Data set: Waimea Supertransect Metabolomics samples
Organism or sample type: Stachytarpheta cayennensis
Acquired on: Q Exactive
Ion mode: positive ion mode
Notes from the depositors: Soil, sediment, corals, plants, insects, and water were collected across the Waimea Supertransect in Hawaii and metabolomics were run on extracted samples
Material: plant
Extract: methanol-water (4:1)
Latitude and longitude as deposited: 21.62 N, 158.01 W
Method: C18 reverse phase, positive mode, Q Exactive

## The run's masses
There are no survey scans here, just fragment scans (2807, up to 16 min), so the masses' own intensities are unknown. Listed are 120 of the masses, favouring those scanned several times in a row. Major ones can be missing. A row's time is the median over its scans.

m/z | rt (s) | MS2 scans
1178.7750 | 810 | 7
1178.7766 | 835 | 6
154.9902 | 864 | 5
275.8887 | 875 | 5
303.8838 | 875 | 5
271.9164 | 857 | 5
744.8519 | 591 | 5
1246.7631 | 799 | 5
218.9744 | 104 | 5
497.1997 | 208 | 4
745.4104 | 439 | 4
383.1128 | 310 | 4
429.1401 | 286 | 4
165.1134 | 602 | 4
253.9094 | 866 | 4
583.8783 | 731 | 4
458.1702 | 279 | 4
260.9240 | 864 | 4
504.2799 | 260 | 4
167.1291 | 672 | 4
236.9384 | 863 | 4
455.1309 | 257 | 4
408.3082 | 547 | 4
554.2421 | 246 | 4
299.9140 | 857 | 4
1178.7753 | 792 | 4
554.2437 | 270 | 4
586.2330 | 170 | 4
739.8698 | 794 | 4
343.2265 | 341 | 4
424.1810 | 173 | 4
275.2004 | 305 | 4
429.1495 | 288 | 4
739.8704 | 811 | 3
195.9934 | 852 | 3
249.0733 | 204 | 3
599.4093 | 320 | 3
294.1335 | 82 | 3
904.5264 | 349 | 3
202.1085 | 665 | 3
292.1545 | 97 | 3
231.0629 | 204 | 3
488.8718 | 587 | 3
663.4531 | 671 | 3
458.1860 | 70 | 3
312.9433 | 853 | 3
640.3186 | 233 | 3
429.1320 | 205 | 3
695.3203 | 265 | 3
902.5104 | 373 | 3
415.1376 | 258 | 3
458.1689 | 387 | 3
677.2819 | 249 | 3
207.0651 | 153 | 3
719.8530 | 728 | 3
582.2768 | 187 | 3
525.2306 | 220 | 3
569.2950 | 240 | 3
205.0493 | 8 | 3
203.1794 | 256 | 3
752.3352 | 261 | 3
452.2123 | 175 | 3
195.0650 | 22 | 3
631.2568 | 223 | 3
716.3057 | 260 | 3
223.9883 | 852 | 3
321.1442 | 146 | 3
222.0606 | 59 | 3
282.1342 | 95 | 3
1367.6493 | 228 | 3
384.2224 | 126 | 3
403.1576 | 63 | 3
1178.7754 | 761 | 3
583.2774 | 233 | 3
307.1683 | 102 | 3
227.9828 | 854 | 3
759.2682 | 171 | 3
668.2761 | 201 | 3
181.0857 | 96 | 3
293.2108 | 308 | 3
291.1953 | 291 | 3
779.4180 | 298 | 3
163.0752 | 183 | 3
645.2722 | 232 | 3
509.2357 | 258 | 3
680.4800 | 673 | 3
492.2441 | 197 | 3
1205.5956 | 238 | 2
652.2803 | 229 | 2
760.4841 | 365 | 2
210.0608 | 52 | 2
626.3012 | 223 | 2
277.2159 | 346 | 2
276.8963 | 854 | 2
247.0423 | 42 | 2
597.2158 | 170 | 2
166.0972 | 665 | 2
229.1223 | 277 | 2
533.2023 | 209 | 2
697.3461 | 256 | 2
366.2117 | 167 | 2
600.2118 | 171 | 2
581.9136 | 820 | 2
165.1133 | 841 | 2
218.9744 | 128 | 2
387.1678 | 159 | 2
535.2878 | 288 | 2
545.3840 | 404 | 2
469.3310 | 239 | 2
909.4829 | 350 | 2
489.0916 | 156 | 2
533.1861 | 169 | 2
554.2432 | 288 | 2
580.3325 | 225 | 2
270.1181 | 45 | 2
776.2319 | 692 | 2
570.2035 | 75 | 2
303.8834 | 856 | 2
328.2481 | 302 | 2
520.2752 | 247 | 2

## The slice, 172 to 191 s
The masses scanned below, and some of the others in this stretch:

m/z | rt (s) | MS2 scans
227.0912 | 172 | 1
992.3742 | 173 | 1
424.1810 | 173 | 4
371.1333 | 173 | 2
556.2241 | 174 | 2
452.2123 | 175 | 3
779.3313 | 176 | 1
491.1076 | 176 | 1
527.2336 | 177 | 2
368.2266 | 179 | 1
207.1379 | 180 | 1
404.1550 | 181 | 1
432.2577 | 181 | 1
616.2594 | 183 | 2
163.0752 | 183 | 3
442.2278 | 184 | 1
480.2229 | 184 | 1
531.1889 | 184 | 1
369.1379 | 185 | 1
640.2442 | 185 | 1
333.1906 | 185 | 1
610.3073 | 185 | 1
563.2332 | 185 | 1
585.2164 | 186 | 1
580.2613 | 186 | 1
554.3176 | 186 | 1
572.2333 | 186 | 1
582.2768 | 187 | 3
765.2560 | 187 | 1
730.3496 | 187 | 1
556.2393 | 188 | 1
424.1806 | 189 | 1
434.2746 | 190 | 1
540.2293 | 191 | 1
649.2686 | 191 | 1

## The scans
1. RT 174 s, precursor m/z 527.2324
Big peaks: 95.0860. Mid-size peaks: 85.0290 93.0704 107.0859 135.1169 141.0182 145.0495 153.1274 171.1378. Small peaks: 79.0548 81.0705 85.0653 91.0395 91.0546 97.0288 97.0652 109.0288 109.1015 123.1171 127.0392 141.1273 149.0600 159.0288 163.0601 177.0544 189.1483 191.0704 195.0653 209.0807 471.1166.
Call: Best ion formula, uncertain: C22H39O14+. Another ion of the same compound would help confirm this. (p = 0.53).
Peak formulas, by exact mass:
m/z 85.0290 C4H5O2+
m/z 85.0653 C5H9O+
m/z 93.0704 C7H9+
m/z 95.0860 C7H11+
m/z 97.0288 C5H5O2+
m/z 97.0652 C6H9O+
m/z 107.0859 C8H11+
m/z 109.1015 C8H13+
m/z 123.1171 C9H15+
m/z 127.0392 C6H7O3+
m/z 135.1169 C10H15+
m/z 141.0182 C6H5O4+
m/z 145.0495 C6H9O4+
m/z 153.1274 C10H17O+
m/z 171.1378 C10H19O2+
m/z 209.0807 C11H13O4+

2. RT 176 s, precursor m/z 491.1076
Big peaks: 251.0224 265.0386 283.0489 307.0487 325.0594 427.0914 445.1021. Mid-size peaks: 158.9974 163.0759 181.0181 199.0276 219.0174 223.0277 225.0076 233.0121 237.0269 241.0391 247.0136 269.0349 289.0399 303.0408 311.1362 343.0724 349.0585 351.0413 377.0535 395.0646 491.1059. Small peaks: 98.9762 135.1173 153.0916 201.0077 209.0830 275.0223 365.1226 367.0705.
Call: Reads as metal adduct ion. (p = 0.52)

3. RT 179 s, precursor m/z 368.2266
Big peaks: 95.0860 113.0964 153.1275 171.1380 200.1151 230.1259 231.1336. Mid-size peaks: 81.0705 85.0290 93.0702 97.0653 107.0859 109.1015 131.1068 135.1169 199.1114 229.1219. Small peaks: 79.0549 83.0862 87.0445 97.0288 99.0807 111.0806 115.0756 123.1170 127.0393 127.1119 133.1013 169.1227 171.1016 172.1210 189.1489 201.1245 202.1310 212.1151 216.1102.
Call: Fragments with one fitting formula: 171.1380 C10H19O2+, 171.1016 C9H15O3+, 153.1275 C10H17O+, 135.1169 C10H15+, 131.1068 C7H15O2+, 127.1119 C8H15O+, 123.1170 C9H15+, 115.0756 C6H11O2+, 113.0964 C7H13O+, 109.1015 C8H13+, 107.0859 C8H11+, 99.0807 C6H11O+, 97.0653 C6H9O+, 95.0860 C7H11+, 93.0702 C7H9+, 85.0290 C4H5O2+, 81.0705 C6H9+. No confident formula. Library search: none.

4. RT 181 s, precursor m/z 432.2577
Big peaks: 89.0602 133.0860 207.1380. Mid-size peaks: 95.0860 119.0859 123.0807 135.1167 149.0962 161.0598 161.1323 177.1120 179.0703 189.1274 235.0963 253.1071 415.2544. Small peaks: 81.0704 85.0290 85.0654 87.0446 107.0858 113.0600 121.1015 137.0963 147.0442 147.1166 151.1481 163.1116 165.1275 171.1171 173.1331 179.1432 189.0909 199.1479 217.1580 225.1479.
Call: Likely formula C21H34O8 ([M+NH4]+, ion C21H38NO8+). (p = 0.76).
Peak formulas, by exact mass:
m/z 85.0290 C4H5O2+
m/z 85.0654 C5H9O+
m/z 87.0446 C4H7O2+
m/z 89.0602 C4H9O2+
m/z 95.0860 C7H11+
m/z 107.0858 C8H11+
m/z 113.0600 C6H9O2+
m/z 119.0859 C9H11+
m/z 121.1015 C9H13+
m/z 123.0807 C8H11O+
m/z 133.0860 C6H13O3+
m/z 135.1167 C10H15+
m/z 137.0963 C9H13O+
m/z 147.0442 C9H7O2+
m/z 147.1166 C11H15+
m/z 149.0962 C10H13O+
m/z 151.1481 C11H19+
m/z 161.0598 C10H9O2+
m/z 161.1323 C12H17+
m/z 163.1116 C11H15O+
m/z 165.1275 C11H17O+
m/z 171.1171 C13H15+
m/z 173.1331 C13H17+
m/z 177.1120 C8H17O4+
m/z 179.0703 C10H11O3+
m/z 189.0909 C12H13O2+
m/z 189.1274 C13H17O+
m/z 199.1479 C15H19+
m/z 207.1380 C13H19O2+
m/z 235.0963 C13H15O4+

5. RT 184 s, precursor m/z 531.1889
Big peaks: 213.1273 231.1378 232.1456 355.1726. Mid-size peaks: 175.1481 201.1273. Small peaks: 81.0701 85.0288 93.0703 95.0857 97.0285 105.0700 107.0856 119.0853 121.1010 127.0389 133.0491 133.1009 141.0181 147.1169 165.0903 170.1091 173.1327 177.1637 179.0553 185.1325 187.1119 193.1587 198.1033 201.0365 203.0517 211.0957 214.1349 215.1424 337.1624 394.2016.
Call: Formula candidates: C24H35O11S+, score 0.16. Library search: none.

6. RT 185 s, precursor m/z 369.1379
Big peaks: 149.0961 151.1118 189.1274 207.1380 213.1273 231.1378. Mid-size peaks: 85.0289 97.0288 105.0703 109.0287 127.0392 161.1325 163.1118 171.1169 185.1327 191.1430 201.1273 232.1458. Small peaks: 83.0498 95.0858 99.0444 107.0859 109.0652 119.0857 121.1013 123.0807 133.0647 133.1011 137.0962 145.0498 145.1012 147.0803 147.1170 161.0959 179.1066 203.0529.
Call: Fragments with one fitting formula: 171.1169 C13H15+, 163.1118 C11H15O+, 161.1325 C12H17+, 161.0959 C11H13O+, 151.1118 C10H15O+, 149.0961 C10H13O+, 147.1170 C11H15+, 145.1012 C11H13+, 145.0498 C6H9O4+, 137.0962 C9H13O+, 133.1011 C10H13+, 127.0392 C6H7O3+, 123.0807 C8H11O+, 121.1013 C9H13+, 119.0857 C9H11+, 109.0287 C6H5O2+, 107.0859 C8H11+, 105.0703 C8H9+, 97.0288 C5H5O2+, 95.0858 C7H11+, 85.0289 C4H5O2+. Formula candidates: C20H27Cl2O2+, score 0.08. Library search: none.

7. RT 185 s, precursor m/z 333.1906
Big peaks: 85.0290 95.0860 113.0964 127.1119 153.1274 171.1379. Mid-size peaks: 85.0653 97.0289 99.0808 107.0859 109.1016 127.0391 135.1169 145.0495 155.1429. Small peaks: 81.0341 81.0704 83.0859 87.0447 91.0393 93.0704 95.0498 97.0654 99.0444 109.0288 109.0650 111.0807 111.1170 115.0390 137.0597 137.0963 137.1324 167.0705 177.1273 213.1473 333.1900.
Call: Composition C16H29O7+; not identified further. (p = 1.00).
Peak formulas, by exact mass:
m/z 81.0341 C5H5O+
m/z 81.0704 C6H9+
m/z 85.0290 C4H5O2+
m/z 85.0653 C5H9O+
m/z 93.0704 C7H9+
m/z 95.0860 C7H11+
m/z 97.0289 C5H5O2+
m/z 97.0654 C6H9O+
m/z 99.0444 C5H7O2+
m/z 99.0808 C6H11O+
m/z 107.0859 C8H11+
m/z 109.0288 C6H5O2+
m/z 109.0650 C7H9O+
m/z 109.1016 C8H13+
m/z 111.0807 C7H11O+
m/z 113.0964 C7H13O+
m/z 127.0391 C6H7O3+
m/z 127.1119 C8H15O+
m/z 135.1169 C10H15+
m/z 137.1324 C10H17+
m/z 145.0495 C6H9O4+
m/z 153.1274 C10H17O+
m/z 155.1429 C10H19O+
m/z 171.1379 C10H19O2+
m/z 333.1900 precursor

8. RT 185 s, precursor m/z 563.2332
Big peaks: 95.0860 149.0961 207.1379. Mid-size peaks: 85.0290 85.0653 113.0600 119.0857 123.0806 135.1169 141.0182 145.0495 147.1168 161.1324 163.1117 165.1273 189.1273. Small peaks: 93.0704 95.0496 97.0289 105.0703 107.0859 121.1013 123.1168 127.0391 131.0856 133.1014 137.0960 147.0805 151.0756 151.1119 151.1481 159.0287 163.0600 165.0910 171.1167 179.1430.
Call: Composition C25H39O14+; not identified further. (p = 0.98).
Peak formulas, by exact mass:
m/z 85.0290 C4H5O2+
m/z 85.0653 C5H9O+
m/z 95.0860 C7H11+
m/z 97.0289 C5H5O2+
m/z 107.0859 C8H11+
m/z 113.0600 C6H9O2+
m/z 119.0857 C9H11+
m/z 121.1013 C9H13+
m/z 123.0806 C8H11O+
m/z 127.0391 C6H7O3+
m/z 135.1169 C10H15+
m/z 137.0960 C9H13O+
m/z 141.0182 C6H5O4+
m/z 145.0495 C6H9O4+
m/z 147.1168 C11H15+
m/z 149.0961 C10H13O+
m/z 151.1481 C11H19+
m/z 161.1324 C12H17+
m/z 163.1117 C11H15O+
m/z 165.1273 C11H17O+
m/z 179.1430 C12H19O+
m/z 189.1273 C13H17O+
m/z 207.1379 C13H19O2+

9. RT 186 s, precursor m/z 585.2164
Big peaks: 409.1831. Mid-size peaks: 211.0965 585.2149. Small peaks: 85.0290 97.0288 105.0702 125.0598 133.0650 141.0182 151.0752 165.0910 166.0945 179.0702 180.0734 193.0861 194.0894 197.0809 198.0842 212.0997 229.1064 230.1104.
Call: Composition C25H38NaO14+; not identified further. Another ion of the same compound would help confirm this. (p = 0.94).
Peak formulas, by exact mass:
m/z 211.0965 C11H15O4+
m/z 409.1831 C19H30NaO8+
m/z 585.2149 precursor

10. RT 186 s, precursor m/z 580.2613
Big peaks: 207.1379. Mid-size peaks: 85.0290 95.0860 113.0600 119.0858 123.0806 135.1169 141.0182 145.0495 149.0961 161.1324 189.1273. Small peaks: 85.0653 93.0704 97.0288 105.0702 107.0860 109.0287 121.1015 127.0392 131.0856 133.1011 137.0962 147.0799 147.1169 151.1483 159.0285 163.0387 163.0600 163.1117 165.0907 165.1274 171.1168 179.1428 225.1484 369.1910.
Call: Best ion formula, uncertain: C25H42NO14+. Another ion of the same compound would help confirm this. (p = 0.50).
Peak formulas, by exact mass:
m/z 85.0290 C4H5O2+
m/z 85.0653 C5H9O+
m/z 95.0860 C7H11+
m/z 97.0288 C5H5O2+
m/z 107.0860 C8H11+
m/z 113.0600 C6H9O2+
m/z 119.0858 C9H11+
m/z 121.1015 C9H13+
m/z 123.0806 C8H11O+
m/z 127.0392 C6H7O3+
m/z 135.1169 C10H15+
m/z 137.0962 C9H13O+
m/z 141.0182 C6H5O4+
m/z 145.0495 C6H9O4+
m/z 147.1169 C11H15+
m/z 149.0961 C10H13O+
m/z 151.1483 C11H19+
m/z 161.1324 C12H17+
m/z 163.1117 C11H15O+
m/z 165.1274 C11H17O+
m/z 179.1428 C12H19O+
m/z 189.1273 C13H17O+
m/z 207.1379 C13H19O2+
m/z 225.1484 C13H21O3+

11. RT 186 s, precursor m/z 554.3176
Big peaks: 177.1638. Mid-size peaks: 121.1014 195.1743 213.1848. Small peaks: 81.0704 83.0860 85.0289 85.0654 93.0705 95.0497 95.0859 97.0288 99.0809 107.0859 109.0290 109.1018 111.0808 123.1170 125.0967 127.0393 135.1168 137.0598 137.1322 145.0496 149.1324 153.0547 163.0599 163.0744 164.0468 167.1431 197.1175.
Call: Likely formula C25H44O12 ([M+NH4]+, ion C25H48NO12+). (p = 0.98).
Peak formulas, by exact mass:
m/z 81.0704 C6H9+
m/z 85.0289 C4H5O2+
m/z 95.0859 C7H11+
m/z 99.0809 C6H11O+
m/z 107.0859 C8H11+
m/z 121.1014 C9H13+
m/z 135.1168 C10H15+
m/z 137.0598 C8H9O2+
m/z 145.0496 C6H9O4+
m/z 167.1431 C11H19O+
m/z 177.1638 C13H21+
m/z 195.1743 C13H23O+
m/z 213.1848 C13H25O2+

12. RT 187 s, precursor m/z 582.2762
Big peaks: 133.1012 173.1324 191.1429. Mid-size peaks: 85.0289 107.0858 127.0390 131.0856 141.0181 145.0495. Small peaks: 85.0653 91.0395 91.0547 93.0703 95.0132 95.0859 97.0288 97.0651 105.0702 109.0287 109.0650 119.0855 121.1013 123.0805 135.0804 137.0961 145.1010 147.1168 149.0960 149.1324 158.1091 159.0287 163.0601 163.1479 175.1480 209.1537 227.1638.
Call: Likely formula C25H40O14 ([M+NH4]+, ion C25H44NO14+). (p = 0.80).
Peak formulas, by exact mass:
m/z 85.0289 C4H5O2+
m/z 97.0288 C5H5O2+
m/z 105.0702 C8H9+
m/z 107.0858 C8H11+
m/z 121.1013 C9H13+
m/z 127.0390 C6H7O3+
m/z 131.0856 C10H11+
m/z 133.1012 C10H13+
m/z 141.0181 C6H5O4+
m/z 145.0495 C6H9O4+
m/z 147.1168 C11H15+
m/z 149.1324 C11H17+
m/z 159.0287 C6H7O5+
m/z 173.1324 C13H17+
m/z 191.1429 C13H19O+

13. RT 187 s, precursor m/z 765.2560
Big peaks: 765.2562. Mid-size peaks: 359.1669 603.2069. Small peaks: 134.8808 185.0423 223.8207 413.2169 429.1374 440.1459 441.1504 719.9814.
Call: [M+Na]+ of C34H46O18; a weak lead is Eleutheroside E, COc1cc(C2OCC3C(c4cc(OC)c(OC5OC(CO)C(O)C(O)C5O)c(OC)c4)OCC23)cc(OC)c1OC1OC(CO)C(O)C(O)C1O or something close to it. (p = 0.63). Class: Lignan glycosides.
Peak formulas, by exact mass:
m/z 185.0423 C6H10NaO5+
m/z 359.1669 C15H28NaO8+
m/z 413.2169 C21H33O8+
m/z 429.1374 C17H26NaO11+
m/z 765.2562 precursor

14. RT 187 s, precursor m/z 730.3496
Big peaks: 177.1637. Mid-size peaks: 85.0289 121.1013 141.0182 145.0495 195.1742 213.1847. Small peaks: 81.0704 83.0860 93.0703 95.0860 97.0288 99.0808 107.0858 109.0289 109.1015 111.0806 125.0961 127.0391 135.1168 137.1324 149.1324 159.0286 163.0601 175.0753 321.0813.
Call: Likely formula C31H52O18 ([M+NH4]+, ion C31H56NO18+). (p = 0.93).
Peak formulas, by exact mass:
m/z 85.0289 C4H5O2+
m/z 95.0860 C7H11+
m/z 97.0288 C5H5O2+
m/z 99.0808 C6H11O+
m/z 107.0858 C8H11+
m/z 121.1013 C9H13+
m/z 127.0391 C6H7O3+
m/z 141.0182 C6H5O4+
m/z 145.0495 C6H9O4+
m/z 163.0601 C6H11O5+
m/z 177.1637 C13H21+
m/z 195.1742 C13H23O+
m/z 213.1847 C13H25O2+

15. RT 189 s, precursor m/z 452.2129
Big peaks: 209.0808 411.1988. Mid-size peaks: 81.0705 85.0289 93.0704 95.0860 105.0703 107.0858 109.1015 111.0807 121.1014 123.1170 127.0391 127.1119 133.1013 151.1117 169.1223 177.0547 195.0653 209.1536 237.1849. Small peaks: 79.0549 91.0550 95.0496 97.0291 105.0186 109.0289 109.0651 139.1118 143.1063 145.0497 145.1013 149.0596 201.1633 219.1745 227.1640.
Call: Likely formula C19H30O11 ([M+NH4]+, ion C19H34NO11+). (p = 0.97).
Peak formulas, by exact mass:
m/z 79.0549 C6H7+
m/z 81.0705 C6H9+
m/z 85.0289 C4H5O2+
m/z 91.0550 C7H7+
m/z 93.0704 C7H9+
m/z 95.0496 C6H7O+
m/z 95.0860 C7H11+
m/z 97.0291 C5H5O2+
m/z 105.0186 C3H5O4+
m/z 105.0703 C8H9+
m/z 107.0858 C8H11+
m/z 109.0289 C6H5O2+
m/z 109.0651 C7H9O+
m/z 109.1015 C8H13+
m/z 111.0807 C7H11O+
m/z 121.1014 C9H13+
m/z 123.1170 C9H15+
m/z 127.0391 C6H7O3+
m/z 127.1119 C8H15O+
m/z 133.1013 C10H13+
m/z 139.1118 C9H15O+
m/z 143.1063 C8H15O2+
m/z 145.0497 C6H9O4+
m/z 145.1013 C11H13+
m/z 149.0596 C9H9O2+
m/z 151.1117 C10H15O+
m/z 169.1223 C10H17O2+
m/z 177.0547 C10H9O3+
m/z 195.0653 C10H11O4+
m/z 201.1633 C15H21+
m/z 209.0808 C11H13O4+
m/z 209.1536 C13H21O2+
m/z 219.1745 C15H23O+
m/z 227.1640 C13H23O3+
m/z 237.1849 C15H25O2+

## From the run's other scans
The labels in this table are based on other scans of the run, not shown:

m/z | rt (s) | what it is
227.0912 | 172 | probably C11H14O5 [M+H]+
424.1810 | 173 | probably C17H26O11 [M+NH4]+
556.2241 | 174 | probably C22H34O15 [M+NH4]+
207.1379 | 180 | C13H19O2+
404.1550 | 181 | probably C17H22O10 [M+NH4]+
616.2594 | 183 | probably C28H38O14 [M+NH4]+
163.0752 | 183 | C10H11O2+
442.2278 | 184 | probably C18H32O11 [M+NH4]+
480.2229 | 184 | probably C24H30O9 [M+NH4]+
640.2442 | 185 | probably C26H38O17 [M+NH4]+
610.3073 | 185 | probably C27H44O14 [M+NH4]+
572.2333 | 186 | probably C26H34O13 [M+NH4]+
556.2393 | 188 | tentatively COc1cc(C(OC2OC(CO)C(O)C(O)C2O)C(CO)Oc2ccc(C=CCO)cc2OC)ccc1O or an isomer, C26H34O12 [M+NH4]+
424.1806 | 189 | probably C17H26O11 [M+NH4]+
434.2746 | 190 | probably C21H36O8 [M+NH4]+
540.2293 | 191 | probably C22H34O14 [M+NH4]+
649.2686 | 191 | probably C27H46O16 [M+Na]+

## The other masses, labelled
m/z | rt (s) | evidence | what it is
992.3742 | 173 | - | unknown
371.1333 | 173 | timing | probably [M+H-2H2O]+ of the molecule that gives 424.1810 (C17H26O11)
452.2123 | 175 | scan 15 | probably C19H30O11 [M+NH4]+
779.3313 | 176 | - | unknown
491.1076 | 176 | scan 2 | probably a metal adduct ion
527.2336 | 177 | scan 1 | tentatively C22H39O14+
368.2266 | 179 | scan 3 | unknown
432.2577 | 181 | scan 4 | probably C21H34O8 [M+NH4]+
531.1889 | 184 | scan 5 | unknown
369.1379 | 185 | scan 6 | unknown
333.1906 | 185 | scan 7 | C16H29O7+
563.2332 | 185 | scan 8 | C25H39O14+
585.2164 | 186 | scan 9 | probably C25H38NaO14+
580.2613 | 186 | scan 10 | tentatively C25H42NO14+
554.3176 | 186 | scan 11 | probably C25H44O12 [M+NH4]+
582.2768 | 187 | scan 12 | probably C25H40O14 [M+NH4]+
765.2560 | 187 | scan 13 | tentatively Eleutheroside E or an isomer, C34H46O18 [M+Na]+
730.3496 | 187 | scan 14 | probably C31H52O18 [M+NH4]+

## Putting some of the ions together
- At 173 s, 2 masses probably come from one molecule, C17H26O11: 424.1810 [M+NH4]+ and 371.1333 [M+H-2H2O]+.